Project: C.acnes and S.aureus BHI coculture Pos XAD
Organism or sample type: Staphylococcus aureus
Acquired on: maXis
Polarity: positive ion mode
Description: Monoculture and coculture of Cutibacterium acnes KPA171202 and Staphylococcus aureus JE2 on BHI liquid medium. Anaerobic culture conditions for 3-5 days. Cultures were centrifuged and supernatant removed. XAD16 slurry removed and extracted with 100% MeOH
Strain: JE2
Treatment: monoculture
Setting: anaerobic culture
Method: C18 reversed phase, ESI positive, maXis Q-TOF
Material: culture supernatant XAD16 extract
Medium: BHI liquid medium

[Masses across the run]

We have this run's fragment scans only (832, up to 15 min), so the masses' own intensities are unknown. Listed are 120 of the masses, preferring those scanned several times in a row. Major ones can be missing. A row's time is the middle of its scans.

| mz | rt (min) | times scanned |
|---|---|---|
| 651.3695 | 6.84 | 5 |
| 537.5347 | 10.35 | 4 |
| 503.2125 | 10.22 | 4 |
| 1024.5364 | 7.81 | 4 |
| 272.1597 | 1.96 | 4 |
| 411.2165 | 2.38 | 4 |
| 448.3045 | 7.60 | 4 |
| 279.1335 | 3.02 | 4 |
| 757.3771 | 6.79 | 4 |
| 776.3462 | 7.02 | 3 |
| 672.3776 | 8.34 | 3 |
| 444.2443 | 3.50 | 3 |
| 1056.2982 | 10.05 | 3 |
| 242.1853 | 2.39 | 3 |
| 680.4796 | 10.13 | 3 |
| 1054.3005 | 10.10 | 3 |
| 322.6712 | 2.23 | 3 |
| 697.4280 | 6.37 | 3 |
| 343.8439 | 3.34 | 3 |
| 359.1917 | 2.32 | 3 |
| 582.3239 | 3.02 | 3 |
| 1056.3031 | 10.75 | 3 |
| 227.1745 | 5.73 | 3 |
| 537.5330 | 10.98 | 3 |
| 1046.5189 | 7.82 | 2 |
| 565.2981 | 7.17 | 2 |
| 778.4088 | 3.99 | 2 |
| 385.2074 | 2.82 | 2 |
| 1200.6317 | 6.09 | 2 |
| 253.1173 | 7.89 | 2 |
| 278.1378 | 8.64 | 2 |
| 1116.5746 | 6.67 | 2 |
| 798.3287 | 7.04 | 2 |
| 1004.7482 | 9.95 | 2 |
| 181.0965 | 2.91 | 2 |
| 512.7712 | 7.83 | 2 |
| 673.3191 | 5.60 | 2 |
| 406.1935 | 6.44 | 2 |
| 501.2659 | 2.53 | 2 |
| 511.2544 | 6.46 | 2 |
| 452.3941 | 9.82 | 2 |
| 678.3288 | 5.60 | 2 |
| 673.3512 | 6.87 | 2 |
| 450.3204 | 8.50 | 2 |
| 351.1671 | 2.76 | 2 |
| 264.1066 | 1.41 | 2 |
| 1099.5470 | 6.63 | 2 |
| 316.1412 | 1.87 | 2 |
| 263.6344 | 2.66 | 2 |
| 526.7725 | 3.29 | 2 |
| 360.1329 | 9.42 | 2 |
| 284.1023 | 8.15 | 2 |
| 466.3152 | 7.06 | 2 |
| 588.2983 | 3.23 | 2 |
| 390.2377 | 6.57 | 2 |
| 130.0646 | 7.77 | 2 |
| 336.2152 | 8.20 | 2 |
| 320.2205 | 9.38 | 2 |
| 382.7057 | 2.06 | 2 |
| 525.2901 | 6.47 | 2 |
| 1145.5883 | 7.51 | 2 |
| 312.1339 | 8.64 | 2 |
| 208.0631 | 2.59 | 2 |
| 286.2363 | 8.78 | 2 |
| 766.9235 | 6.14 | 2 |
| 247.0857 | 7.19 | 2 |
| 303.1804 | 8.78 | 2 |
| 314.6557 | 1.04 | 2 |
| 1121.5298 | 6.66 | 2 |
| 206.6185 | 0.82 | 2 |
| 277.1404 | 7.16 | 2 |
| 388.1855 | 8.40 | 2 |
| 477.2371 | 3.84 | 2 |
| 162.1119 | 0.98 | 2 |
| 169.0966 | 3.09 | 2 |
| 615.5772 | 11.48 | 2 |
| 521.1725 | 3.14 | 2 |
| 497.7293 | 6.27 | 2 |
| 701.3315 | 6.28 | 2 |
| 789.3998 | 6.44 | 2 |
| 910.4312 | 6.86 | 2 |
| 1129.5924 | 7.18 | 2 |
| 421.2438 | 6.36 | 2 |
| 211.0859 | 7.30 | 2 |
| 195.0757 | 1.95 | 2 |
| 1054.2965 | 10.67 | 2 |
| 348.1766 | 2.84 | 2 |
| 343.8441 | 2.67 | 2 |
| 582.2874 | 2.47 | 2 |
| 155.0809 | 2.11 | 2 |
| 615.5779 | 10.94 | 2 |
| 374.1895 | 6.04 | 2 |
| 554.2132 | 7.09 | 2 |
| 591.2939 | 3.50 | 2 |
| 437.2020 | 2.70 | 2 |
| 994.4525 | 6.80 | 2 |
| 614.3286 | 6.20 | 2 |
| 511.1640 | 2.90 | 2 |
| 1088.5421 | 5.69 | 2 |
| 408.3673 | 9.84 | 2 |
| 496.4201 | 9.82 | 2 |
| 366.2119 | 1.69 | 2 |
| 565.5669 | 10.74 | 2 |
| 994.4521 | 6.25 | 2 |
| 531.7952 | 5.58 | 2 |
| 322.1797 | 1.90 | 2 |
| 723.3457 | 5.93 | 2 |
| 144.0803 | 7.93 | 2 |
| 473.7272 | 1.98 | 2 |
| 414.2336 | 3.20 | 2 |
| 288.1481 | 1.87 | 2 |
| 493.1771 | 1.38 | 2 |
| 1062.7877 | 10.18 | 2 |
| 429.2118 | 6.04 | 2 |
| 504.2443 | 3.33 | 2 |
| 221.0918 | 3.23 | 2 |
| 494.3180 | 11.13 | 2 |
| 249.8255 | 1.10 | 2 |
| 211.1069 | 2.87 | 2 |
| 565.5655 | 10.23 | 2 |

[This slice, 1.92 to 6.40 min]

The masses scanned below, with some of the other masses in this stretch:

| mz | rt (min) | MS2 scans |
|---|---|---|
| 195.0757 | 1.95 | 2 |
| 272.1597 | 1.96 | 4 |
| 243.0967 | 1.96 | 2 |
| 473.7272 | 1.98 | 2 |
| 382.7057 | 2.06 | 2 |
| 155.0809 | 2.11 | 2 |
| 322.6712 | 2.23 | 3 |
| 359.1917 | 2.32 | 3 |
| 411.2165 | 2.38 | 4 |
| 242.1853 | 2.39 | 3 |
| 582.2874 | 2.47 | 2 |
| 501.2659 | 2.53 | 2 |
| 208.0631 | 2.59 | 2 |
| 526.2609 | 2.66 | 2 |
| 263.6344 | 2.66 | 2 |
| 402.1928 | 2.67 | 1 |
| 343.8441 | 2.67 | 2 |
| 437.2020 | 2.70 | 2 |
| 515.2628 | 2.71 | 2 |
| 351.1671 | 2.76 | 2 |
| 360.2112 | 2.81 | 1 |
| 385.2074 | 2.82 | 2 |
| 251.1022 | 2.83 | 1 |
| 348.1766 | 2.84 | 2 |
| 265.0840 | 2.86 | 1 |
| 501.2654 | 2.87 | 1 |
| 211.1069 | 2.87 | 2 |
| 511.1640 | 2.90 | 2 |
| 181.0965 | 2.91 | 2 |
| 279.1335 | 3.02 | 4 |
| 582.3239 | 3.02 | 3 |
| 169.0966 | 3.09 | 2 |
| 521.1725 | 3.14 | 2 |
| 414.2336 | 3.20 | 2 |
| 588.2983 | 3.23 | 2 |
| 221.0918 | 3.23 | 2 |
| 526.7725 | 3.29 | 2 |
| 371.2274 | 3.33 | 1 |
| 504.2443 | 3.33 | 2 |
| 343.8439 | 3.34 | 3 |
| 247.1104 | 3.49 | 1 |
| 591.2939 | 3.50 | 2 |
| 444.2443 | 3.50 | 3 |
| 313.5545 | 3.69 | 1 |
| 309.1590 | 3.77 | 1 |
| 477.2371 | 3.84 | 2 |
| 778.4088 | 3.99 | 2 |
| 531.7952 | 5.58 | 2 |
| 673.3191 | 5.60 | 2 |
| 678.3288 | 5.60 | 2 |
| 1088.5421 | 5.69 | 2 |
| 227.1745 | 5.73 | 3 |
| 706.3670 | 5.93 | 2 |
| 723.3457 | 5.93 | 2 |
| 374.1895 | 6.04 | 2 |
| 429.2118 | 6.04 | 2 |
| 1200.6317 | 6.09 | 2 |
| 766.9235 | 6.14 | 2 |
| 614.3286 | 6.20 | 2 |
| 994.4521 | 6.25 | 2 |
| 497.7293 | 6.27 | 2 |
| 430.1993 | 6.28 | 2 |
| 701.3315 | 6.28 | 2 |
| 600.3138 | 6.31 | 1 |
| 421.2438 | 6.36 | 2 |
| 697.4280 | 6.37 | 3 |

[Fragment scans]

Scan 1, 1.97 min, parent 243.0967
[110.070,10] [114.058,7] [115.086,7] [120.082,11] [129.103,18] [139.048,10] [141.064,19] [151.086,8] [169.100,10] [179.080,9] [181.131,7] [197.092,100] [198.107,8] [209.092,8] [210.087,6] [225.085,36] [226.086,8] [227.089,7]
Composition C10H15N2O5+; not identified further. Estimated probability 0.98.
Peaks:
  115.086 C5H11N2O+
  141.064 C6H9N2O2+
  151.086 C8H11N2O+ loss of C2H4O4
  179.080 C9H11N2O2+ loss of CH2O2 + H2O
  197.092 C9H13N2O3+ loss of CH2O2
  225.085 C10H13N2O4+ loss of H2O

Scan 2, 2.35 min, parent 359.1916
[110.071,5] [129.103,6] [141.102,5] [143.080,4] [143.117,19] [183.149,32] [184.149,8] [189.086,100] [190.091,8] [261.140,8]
Formula candidates: C15H27N4O6+ 0.12. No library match.

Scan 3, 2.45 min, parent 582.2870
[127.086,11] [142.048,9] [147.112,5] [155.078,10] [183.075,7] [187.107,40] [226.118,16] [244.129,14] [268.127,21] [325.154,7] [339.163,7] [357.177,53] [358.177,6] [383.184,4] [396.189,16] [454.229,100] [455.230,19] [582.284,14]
Ion C25H40N7O9+, likely [M+H]+ of C25H39N7O9; structure open. Estimated probability 0.74.
Possible structures for C25H39N7O9 [M+H]+ (probability):
  CC(N)C(=O)NCC(=O)N1CCCC1C(=O)N1CC(O)CC1C(=O)NCC(=O)N1CCCC1C(=O)NC(C)C(=O)O (in silico), p=0.16
  none of these, p=0.84
Peaks:
  127.086 C6H11N2O+
  147.112 C6H15N2O2+
  183.075 C8H11N2O3+
  187.107 C8H15N2O3+
  226.118 C10H16N3O3+
  268.127 C12H18N3O4+
  325.154 C19H21N2O3+
  396.189 C22H26N3O4+
  582.284 C25H40N7O9+ precursor

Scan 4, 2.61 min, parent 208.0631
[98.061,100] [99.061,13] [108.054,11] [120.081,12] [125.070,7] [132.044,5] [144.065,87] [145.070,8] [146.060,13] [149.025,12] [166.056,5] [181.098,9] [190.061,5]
Ion formula probably C7H14NO4S+. A better scan would help confirm this.

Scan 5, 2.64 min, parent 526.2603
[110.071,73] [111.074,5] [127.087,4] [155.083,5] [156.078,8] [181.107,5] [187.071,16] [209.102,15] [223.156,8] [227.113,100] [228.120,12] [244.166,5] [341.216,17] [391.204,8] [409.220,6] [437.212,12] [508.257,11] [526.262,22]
[M+H]+ of C22H35N7O8; a weak lead is CC(C)CC(NC(=O)CNC(=O)C(N)CCC(=O)O)C(=O)NC(Cc1cnc[nH]1)C(=O)NC(C)C(=O)O or something close to it. Estimated probability 0.52.
Possible structures for C22H35N7O8 [M+H]+ (probability):
  CC(C)CC(NC(=O)CNC(=O)C(N)CCC(=O)O)C(=O)NC(Cc1cnc[nH]1)C(=O)NC(C)C(=O)O, p=0.24
  CCC(C)C(NC(=O)CNC(=O)C(N)CCC(=O)O)C(=O)NC(Cc1cnc[nH]1)C(=O)NC(C)C(=O)O (in silico), p=0.03
  none of these, p=0.73
Peaks:
  110.071 C5H8N3+
  127.087 C6H11N2O+
  181.107 C7H17O5+
  227.113 C9H15N4O3+
  228.120 C7H14N7O2+
  437.212 C19H29N6O6+ loss of C3H7NO2
  526.262 C22H36N7O8+ precursor

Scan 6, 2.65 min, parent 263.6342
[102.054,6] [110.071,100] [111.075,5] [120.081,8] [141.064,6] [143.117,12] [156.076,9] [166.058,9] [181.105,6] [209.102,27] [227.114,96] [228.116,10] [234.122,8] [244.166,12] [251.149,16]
No confident formula. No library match.

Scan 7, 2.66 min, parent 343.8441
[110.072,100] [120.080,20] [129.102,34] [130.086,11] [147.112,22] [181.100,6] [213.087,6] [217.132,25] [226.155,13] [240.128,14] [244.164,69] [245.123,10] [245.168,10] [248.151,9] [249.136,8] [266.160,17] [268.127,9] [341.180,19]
Low-mass fragments fit 130.086 C6H12NO2+, 129.102 C6H13N2O+, 120.080 C8H10N+. No confident formula. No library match.

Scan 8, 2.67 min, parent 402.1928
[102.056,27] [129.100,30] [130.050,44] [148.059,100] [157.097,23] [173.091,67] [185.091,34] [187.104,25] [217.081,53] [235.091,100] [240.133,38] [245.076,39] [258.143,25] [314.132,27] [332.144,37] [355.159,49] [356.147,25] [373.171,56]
Low-mass fragments fit 173.091 C7H13N2O3+, 130.050 C5H8NO3+. No confident formula. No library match.

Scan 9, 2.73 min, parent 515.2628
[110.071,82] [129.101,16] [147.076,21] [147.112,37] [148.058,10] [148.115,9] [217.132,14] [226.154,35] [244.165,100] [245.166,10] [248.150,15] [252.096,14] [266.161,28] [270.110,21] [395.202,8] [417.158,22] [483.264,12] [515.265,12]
Low-mass fragments fit 147.112 C6H15N2O2+, 147.076 C5H11N2O3+, 110.071 C5H8N3+. No confident formula. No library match.

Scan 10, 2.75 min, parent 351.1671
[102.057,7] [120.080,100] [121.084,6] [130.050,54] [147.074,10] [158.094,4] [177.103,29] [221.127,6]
[M+H]+ of C16H22N4O5; a weak lead is Gly-Phe-Gln, NCC(=O)NC(Cc1ccccc1)C(=O)NC(CCC(N)=O)C(=O)O or something close to it. Estimated probability 0.67.
Peaks:
  120.080 C8H10N+
  130.050 C5H8NO3+
  221.127 C12H17N2O2+

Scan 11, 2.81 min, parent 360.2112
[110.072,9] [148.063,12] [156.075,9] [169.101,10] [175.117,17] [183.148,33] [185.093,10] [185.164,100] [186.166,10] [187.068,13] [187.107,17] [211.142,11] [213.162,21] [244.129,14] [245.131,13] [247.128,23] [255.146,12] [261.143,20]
Composition C16H30N3O6+; not identified further. Estimated probability 0.96.
Peaks:
  148.063 C8H8N2O+•
  169.101 C13H13+
  183.148 C10H19N2O+
  185.164 C10H21N2O+
  187.107 C8H15N2O3+
  247.128 C10H19N2O5+
  255.146 C13H21NO4+•
  261.143 C11H21N2O5+ loss of C5H9NO

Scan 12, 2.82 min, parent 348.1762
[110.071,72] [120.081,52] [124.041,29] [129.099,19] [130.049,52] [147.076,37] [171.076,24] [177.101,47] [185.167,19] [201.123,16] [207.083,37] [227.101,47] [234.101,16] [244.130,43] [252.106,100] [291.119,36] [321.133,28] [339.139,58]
Low-mass fragments fit 171.076 C7H11N2O3+, 147.076 C5H11N2O3+, 130.049 C5H8NO3+, 120.081 C8H10N+, 110.071 C5H8N3+. No confident formula. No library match.

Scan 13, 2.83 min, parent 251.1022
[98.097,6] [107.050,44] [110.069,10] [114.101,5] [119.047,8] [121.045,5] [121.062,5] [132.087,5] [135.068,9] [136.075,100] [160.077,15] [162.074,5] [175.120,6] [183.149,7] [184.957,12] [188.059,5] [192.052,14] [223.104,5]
Ion C12H15N2O4+, likely [M+H]+ of C12H14N2O4; structure open. Estimated probability 0.73.
Possible structures (probability):
  Cyclo-(D-seryl-tyrosyl), O=C1NC(Cc2ccc(O)cc2)C(=O)NC1CO as [M+H]+, p=0.38
  Tyrosyl-Serine, NC(Cc1ccc(O)cc1)C(=O)NC(CO)C(=O)O as [M+H-H2O]+, p=0.04
  none of these, p=0.58
Peaks:
  98.097 C6H12N+
  107.050 C7H7O+
  136.075 C8H10NO+
  192.052 C9H8N2O3+•

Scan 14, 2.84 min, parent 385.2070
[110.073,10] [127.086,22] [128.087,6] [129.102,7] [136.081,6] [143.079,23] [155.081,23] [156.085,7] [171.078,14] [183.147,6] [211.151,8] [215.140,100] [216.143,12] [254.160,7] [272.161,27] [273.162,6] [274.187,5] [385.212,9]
Ion formula probably C17H29N4O6+. Estimated probability 0.56.
Peaks:
  127.086 C6H11N2O+
  129.102 C6H13N2O+
  155.081 C7H11N2O2+
  171.078 C10H9N3+•
  215.140 C13H17N3+•
  254.160 C10H24NO6+

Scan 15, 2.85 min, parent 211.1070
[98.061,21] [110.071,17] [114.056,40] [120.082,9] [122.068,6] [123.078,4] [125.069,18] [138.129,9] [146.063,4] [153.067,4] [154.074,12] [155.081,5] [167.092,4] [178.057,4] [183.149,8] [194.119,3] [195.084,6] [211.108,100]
Ion formula probably C10H15N2O3+. A better scan would help confirm this.

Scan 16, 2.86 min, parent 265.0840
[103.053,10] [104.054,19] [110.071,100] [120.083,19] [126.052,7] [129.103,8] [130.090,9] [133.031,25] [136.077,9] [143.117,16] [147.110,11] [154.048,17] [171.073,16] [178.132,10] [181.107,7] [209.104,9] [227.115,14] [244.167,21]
Low-mass fragments fit 143.117 C7H15N2O+, 103.053 C8H7+. No confident formula. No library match.

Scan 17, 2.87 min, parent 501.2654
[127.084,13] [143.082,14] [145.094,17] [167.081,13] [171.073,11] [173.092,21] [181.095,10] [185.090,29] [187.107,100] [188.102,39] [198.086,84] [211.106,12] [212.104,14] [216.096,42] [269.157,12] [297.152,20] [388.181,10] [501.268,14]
Ion formula probably C21H37N6O8+. Estimated probability 0.55.
Peaks:
  143.082 C6H11N2O2+
  167.081 C8H11N2O2+
  173.092 C7H13N2O3+
  185.090 C6H11N5O2+•
  187.107 C8H15N2O3+
  188.102 C7H14N3O3+
  198.086 C8H12N3O3+
  211.106 C10H15N2O3+
  216.096 C8H14N3O4+
  269.157 C11H25O7+
  388.181 C15H26N5O7+
  501.268 C21H37N6O8+ precursor

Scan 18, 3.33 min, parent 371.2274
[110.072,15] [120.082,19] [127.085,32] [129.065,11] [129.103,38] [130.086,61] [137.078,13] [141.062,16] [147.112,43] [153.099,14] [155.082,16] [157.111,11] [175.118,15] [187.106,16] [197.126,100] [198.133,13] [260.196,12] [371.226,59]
Ion formula probably C17H31N4O5+.

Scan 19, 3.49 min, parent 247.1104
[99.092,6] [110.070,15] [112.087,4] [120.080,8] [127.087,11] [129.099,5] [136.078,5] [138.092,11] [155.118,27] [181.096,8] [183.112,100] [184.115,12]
Ion formula probably C10H19N2O3S+. The call may need more than this one scan. Estimated probability 0.54.
Peaks:
  99.092 C5H11N2+
  120.080 C8H10N+
  136.078 C5H14NOS+
  181.096 C9H13N2O2+
  183.112 C9H15N2O2+ loss of CH4OS

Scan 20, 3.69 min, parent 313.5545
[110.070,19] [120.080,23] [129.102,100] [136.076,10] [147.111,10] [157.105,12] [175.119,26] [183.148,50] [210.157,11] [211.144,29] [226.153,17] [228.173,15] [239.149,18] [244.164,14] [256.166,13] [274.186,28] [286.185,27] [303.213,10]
Low-mass fragments fit 110.070 C5H8N3+. No confident formula. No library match.

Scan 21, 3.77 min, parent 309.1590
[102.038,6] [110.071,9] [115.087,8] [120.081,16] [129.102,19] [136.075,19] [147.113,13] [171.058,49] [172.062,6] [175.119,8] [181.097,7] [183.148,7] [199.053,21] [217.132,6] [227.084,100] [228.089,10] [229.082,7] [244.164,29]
Low-mass fragments fit 129.102 C6H13N2O+, 115.087 C5H11N2O+. No confident formula. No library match.

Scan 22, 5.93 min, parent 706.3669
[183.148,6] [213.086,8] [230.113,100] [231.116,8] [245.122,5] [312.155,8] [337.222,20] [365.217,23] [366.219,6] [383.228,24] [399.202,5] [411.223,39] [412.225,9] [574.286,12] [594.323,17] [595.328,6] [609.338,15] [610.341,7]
C38H47F3N7O3+ fits the precursor's mass; [M+H]+ of C38H46F3N7O3. Structure not assigned.
Peaks:
  183.148 C10H19N2O+
  213.086 C10H9N6+
  245.122 C7H16F3N4O2+
  337.222 C17H29N4O3+
  365.217 C21H28F3N2+
  399.202 C24H26F3N2+
  609.338 C35H44F3N4O2+ loss of C3H3N3O

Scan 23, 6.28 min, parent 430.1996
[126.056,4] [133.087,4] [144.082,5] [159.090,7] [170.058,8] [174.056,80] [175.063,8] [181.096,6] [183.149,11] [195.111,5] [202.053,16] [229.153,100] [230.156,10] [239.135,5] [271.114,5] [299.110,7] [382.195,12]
Ion C19H32N3O6S+, likely [M+H]+ of C19H31N3O6S; structure open. Estimated probability 0.87.
Peaks:
  159.090 C10H11N2+
  170.058 C3H12N3O3S+
  181.096 C9H13N2O2+
  183.149 C10H19N2O+
  195.111 C10H15N2O2+
  202.053 C8H12NO3S+
  229.153 C11H21N2O3+
  271.114 C17H19OS+
  382.195 C18H28N3O6+ loss of CH4S

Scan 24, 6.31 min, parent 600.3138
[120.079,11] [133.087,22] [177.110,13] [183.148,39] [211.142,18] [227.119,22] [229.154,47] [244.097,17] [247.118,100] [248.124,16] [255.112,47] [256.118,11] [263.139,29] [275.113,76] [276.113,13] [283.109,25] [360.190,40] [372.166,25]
Ion formula probably C29H42N7O7+. Estimated probability 0.51.
Peaks:
  183.148 C10H19N2O+
  229.154 C11H21N2O3+
  244.097 C14H14NO3+
  255.112 C15H15N2O2+
  263.139 C14H19N2O3+
  275.113 C13H15N4O3+
  283.109 C19H13N3+•
  360.190 C19H26N3O4+
  372.166 C18H22N5O4+

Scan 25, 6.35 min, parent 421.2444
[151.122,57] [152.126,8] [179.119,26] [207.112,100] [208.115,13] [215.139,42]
Ion C21H33N4O5+, likely [M+H]+ of C21H32N4O5; structure open. Estimated probability 0.83. Likely class: Carboxylic acids and derivatives.
Peaks:
  151.122 C9H15N2+
  207.112 C11H15N2O2+
  215.139 C10H19N2O3+

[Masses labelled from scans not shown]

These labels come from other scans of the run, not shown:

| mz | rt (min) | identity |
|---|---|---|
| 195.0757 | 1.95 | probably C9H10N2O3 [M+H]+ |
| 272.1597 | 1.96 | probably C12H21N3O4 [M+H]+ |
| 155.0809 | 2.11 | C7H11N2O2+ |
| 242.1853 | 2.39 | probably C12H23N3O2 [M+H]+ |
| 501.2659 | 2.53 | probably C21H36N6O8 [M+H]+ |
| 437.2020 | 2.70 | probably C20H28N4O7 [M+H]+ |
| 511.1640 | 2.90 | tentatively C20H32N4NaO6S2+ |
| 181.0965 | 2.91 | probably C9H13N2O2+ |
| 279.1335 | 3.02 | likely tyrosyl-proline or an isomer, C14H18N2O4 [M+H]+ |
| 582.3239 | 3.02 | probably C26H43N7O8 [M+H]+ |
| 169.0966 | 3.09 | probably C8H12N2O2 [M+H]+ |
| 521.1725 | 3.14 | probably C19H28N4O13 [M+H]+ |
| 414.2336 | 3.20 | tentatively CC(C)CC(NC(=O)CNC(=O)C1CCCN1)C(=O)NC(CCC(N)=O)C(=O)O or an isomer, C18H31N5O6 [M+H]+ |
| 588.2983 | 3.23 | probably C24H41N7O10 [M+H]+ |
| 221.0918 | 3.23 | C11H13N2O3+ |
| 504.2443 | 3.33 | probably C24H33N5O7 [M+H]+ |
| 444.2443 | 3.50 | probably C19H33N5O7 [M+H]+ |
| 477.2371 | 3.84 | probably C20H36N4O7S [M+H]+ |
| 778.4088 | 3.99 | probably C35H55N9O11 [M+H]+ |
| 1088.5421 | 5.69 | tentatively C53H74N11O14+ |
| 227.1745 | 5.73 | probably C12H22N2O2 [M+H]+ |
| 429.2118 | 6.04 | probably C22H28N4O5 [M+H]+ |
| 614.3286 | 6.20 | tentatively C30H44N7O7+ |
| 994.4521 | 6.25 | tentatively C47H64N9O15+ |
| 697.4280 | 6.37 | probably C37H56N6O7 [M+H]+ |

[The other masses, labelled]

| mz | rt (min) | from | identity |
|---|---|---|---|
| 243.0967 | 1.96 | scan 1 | C10H15N2O5+ |
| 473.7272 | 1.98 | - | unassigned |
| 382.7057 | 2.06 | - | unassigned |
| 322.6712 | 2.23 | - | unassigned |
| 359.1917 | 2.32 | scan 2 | unassigned |
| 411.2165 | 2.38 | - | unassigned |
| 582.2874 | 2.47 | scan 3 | probably C25H39N7O9 [M+H]+ |
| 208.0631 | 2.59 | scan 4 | tentatively C7H14NO4S+ |
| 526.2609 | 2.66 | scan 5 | tentatively CC(C)CC(NC(=O)CNC(=O)C(N)CCC(=O)O)C(=O)NC(Cc1cnc[nH]1)C(=O)NC(C)C(=O)O or an isomer, C22H35N7O8 [M+H]+ |
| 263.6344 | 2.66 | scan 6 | unassigned |
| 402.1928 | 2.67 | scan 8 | unassigned |
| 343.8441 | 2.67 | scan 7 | unassigned |
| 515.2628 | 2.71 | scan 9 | unassigned |
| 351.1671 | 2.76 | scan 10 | tentatively Gly-Phe-Gln or an isomer, C16H22N4O5 [M+H]+ |
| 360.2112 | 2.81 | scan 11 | C16H30N3O6+ |
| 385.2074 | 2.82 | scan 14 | tentatively C17H29N4O6+ |
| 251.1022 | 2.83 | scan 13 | probably C12H14N2O4 [M+H]+ |
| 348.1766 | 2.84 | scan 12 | unassigned |
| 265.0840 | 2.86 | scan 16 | unassigned |
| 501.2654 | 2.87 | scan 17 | tentatively C21H37N6O8+ |
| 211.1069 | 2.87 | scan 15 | tentatively C10H15N2O3+ |
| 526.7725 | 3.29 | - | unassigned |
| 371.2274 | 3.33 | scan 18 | tentatively C17H31N4O5+ |
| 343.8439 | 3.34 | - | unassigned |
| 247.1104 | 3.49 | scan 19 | tentatively C10H19N2O3S+ |
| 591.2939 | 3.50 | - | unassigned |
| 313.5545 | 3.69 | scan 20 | unassigned |
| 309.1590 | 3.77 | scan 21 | unassigned |
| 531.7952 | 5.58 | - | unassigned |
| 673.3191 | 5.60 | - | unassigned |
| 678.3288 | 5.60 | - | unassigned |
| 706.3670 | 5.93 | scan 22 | probably C38H46F3N7O3 [M+H]+ |
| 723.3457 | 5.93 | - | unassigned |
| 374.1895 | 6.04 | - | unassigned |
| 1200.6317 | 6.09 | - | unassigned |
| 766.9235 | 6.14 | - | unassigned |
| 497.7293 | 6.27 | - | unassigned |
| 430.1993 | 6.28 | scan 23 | probably C19H31N3O6S [M+H]+ |
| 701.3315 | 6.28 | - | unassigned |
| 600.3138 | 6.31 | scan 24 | tentatively C29H42N7O7+ |
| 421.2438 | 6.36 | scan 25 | probably C21H32N4O5 [M+H]+ |